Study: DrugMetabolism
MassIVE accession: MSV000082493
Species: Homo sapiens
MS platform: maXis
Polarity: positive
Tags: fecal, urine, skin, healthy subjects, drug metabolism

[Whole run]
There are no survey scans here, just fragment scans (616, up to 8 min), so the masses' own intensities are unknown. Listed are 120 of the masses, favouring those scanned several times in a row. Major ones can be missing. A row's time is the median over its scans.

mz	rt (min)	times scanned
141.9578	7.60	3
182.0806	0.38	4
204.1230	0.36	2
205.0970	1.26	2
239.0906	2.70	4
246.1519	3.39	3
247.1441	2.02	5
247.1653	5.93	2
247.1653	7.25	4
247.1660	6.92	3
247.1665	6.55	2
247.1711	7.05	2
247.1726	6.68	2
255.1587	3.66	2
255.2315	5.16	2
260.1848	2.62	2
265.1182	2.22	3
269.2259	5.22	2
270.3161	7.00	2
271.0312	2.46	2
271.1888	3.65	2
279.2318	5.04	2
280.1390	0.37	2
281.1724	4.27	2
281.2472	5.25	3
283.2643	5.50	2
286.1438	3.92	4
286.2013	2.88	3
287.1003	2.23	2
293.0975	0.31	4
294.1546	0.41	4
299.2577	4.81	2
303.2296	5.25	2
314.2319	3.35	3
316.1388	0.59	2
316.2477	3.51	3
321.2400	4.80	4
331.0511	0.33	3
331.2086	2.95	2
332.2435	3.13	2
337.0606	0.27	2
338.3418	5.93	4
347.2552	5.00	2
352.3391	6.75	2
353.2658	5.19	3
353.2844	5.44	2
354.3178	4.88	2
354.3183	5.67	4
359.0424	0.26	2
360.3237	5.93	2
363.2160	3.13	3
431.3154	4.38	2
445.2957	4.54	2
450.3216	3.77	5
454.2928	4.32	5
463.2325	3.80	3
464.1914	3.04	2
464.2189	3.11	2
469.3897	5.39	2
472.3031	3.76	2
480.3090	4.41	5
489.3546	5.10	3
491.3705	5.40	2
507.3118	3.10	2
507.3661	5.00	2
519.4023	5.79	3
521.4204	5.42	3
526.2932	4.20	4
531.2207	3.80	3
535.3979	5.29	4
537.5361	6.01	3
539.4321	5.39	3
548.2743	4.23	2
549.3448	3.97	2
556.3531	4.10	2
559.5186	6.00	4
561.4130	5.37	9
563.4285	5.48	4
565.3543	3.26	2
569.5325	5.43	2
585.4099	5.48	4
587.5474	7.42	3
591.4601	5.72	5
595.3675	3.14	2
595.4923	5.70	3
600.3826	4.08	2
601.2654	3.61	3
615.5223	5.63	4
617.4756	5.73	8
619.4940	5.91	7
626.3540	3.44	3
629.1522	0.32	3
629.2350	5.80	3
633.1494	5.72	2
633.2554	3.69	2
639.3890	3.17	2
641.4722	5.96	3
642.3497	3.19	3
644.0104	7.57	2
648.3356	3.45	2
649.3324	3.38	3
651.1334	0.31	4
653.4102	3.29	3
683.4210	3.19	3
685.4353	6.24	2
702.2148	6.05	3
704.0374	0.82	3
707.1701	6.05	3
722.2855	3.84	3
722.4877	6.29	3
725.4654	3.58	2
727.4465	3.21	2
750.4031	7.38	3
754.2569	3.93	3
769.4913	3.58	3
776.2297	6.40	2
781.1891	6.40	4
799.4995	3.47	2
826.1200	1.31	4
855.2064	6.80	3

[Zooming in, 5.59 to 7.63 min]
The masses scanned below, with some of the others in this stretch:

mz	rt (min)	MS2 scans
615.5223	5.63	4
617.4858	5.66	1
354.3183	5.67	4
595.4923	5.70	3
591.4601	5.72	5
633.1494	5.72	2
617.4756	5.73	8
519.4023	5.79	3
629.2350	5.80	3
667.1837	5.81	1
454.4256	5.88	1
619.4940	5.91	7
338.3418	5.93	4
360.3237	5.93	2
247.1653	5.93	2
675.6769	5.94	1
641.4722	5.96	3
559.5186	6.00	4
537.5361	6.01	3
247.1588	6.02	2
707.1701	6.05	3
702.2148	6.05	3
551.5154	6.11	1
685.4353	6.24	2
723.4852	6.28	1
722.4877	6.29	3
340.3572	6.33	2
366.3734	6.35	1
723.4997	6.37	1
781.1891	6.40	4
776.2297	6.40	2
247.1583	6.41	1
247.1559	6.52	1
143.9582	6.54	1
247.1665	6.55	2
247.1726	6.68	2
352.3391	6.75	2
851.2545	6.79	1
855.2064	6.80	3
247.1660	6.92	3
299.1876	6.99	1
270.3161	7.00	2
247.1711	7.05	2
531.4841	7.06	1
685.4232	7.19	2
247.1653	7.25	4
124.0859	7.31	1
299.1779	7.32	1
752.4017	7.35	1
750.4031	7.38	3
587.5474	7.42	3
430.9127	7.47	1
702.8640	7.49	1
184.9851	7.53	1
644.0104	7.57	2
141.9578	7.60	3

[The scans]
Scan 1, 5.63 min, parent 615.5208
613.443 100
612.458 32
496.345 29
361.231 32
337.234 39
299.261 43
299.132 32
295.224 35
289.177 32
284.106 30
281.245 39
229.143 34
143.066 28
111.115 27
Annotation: By mass alone: 111.115 C8H15+.

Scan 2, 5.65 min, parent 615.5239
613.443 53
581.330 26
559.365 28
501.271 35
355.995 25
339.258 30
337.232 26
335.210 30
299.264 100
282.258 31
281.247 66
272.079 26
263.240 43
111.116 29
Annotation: By mass alone: 111.116 C8H15+.

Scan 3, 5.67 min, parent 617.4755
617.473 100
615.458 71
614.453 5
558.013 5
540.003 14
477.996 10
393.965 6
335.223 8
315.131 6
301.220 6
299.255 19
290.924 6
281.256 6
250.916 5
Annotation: Tentative composition C36H66NaO6+. A better scan would help confirm this.

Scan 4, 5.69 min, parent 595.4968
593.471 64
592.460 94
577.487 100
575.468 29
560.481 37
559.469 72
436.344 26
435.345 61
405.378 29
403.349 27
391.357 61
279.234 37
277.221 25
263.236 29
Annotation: Tentative composition C36H67O6+.

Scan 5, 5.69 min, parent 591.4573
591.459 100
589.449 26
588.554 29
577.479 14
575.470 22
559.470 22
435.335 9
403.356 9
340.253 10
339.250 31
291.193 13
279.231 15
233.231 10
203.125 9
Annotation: Tentative composition C36H63O6+. A better scan would help confirm this.

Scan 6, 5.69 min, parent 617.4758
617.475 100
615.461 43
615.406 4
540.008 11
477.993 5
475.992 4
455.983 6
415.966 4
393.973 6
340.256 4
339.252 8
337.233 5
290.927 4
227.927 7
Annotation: Tentative composition C36H66NaO6+. A better scan would help confirm this.

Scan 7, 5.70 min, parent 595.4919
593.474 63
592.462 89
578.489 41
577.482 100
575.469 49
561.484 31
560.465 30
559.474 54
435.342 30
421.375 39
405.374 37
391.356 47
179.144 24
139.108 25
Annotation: Tentative composition C36H67O6+.
Assigned peaks: 577.482 = C36H65O5+ (loss of H2O) | 559.474 = C36H63O4+ (loss of 2 H2O) | 435.342 = C27H47O4+ | 405.374 = C27H49O2+ | 391.356 = C26H47O2+ | 179.144 = C12H19O+

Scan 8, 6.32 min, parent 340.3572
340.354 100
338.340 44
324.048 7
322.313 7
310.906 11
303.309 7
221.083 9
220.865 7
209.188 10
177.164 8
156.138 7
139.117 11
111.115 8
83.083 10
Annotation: Tentative composition C22H46NO+. A better scan would help confirm this.

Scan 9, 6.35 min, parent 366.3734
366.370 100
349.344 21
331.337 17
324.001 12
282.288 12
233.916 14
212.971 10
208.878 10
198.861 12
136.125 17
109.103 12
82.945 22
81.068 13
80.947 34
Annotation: Tentative composition C24H48NO+. A better scan would help confirm this.

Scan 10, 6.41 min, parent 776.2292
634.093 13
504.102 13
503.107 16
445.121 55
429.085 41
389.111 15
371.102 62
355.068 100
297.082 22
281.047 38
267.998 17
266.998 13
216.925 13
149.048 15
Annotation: Reads as siloxane background ion. A better scan would help confirm this.

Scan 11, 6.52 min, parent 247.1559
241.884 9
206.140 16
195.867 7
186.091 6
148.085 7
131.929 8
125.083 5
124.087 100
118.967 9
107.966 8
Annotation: Candidate ion formulas, none certain: C13H19N4O+ 0.29.

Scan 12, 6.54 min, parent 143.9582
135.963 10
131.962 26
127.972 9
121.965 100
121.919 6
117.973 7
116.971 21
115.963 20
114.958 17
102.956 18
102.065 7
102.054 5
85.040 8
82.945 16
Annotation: Reads as inorganic or metal-containing ion. A better scan would help confirm this.

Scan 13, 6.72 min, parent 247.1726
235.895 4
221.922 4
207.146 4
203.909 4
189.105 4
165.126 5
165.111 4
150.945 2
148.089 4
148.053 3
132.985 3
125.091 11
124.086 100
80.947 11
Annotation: Candidate ion formulas, none certain: C13H27O2S+ 0.10.

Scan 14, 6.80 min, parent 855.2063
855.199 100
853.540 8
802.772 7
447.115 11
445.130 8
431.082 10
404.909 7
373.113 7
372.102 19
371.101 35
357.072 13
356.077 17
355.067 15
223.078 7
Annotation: Tentative composition C42H40NaO18+. A better scan would help confirm this.
Assigned peaks: 855.199 = precursor | 371.101 = C25H16NaO2+

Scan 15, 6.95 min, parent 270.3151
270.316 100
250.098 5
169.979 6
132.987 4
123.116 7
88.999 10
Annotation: Tentative composition C18H40N+.

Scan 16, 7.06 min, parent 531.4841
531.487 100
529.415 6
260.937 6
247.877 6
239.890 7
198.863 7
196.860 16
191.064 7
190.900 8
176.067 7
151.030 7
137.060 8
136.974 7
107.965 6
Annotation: The ion is C32H64N2NaO2+. Another ion of the same compound would help confirm this.

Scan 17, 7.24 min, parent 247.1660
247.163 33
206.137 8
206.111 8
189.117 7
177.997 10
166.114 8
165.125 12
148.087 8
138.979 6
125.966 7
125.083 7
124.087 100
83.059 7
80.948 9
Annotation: Tentative composition C12H19N6+. A better scan would help confirm this.
Assigned peaks: 247.163 = precursor | 148.087 = C8H10N3+ (loss of C4H9N3) | 125.083 = C5H9N4+ | 124.087 = C6H10N3+ | 83.059 = C4H7N2+

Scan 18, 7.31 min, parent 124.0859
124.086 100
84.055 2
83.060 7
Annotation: Tentative composition C6H10N3+. May be an in-source fragment.
Assigned peaks: 124.086 = precursor | 84.055 = C3H6N3+ (loss of C3H4) | 83.060 = C4H7N2+ (loss of C2H3N)

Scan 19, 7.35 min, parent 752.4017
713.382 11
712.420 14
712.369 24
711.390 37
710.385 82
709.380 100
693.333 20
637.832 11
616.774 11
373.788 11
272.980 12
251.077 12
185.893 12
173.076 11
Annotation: Neutral losses: C2H2O to 710.385.

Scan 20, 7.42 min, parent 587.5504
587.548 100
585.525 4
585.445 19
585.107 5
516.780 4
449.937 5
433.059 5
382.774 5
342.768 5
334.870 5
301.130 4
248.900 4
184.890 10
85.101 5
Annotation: The ion is C36H72N2NaO2+. Another ion of the same compound would help confirm this.

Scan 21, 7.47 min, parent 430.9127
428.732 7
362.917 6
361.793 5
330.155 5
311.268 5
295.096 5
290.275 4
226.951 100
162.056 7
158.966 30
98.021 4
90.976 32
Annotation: Reads as salt cluster ion.

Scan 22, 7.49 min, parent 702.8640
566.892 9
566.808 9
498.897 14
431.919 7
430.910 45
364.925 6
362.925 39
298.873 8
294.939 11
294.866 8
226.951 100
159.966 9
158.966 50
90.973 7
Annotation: Reads as salt cluster ion.

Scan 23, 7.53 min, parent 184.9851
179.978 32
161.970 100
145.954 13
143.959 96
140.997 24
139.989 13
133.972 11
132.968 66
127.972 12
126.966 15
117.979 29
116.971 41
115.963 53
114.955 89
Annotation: Reads as inorganic or metal-containing ion.

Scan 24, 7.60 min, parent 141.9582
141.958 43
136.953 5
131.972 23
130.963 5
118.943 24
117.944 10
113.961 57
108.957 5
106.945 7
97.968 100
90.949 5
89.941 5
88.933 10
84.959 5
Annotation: Reads as inorganic or metal-containing ion.

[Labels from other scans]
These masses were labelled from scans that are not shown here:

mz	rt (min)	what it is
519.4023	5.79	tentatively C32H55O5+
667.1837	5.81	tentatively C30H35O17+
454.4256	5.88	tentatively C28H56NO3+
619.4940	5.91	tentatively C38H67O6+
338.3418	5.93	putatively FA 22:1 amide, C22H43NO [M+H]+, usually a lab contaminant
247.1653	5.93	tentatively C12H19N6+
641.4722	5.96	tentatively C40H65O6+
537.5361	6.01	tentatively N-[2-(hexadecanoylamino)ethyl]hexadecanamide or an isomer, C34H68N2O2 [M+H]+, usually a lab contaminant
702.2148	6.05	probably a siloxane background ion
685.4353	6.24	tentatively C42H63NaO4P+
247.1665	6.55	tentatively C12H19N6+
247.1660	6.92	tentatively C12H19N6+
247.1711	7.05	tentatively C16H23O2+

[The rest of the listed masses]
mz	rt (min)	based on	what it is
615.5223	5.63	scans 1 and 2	unknown
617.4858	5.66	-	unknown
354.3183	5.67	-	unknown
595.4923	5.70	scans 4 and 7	tentatively C36H67O6+
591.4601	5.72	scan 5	tentatively C36H63O6+
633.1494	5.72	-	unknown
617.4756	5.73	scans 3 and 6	tentatively C36H66NaO6+
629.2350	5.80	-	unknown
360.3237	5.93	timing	probably [M+Na]+ of the molecule that gives 338.3418 (putatively FA 22:1 amide), usually a lab contaminant
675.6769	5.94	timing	probably [2M+H]+ of the molecule that gives 338.3418 (putatively FA 22:1 amide), usually a lab contaminant
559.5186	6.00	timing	probably [M+Na]+ of the molecule that gives 537.5361 (tentatively N-[2-(hexadecanoylamino)ethyl]hexadecanamide or an isomer), usually a lab contaminant
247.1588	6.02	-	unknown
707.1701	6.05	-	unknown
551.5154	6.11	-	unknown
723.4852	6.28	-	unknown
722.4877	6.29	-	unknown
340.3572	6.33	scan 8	tentatively C22H46NO+
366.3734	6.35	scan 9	tentatively C24H48NO+
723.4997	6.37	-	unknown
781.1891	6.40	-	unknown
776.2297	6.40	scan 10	probably a siloxane background ion
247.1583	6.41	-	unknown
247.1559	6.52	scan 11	unknown
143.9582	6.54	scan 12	probably an inorganic or metal-containing ion
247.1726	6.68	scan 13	unknown
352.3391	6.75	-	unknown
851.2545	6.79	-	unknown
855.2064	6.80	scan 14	tentatively C42H40NaO18+
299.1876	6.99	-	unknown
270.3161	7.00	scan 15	tentatively C18H40N+
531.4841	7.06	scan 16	probably C32H64N2NaO2+
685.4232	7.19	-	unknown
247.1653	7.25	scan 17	tentatively C12H19N6+
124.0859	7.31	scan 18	tentatively C6H10N3+
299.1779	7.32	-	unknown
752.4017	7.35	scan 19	unknown
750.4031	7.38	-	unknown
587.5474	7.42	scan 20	probably C36H72N2NaO2+
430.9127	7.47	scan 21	probably a salt cluster ion
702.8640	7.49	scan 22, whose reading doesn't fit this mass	unknown
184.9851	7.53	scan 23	probably an inorganic or metal-containing ion
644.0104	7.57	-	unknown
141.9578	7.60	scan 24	probably an inorganic or metal-containing ion

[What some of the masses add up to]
- At 5.93 min, 3 masses probably come from one molecule, putatively FA 22:1 amide (C22H43NO), usually a lab contaminant: 338.3418 [M+H]+, 360.3237 [M+Na]+ and 675.6769 [2M+H]+.
- At 6.01 min, 2 masses probably come from one molecule, tentatively N-[2-(hexadecanoylamino)ethyl]hexadecanamide or an isomer (C34H68N2O2), usually a lab contaminant: 537.5361 [M+H]+ and 559.5186 [M+Na]+.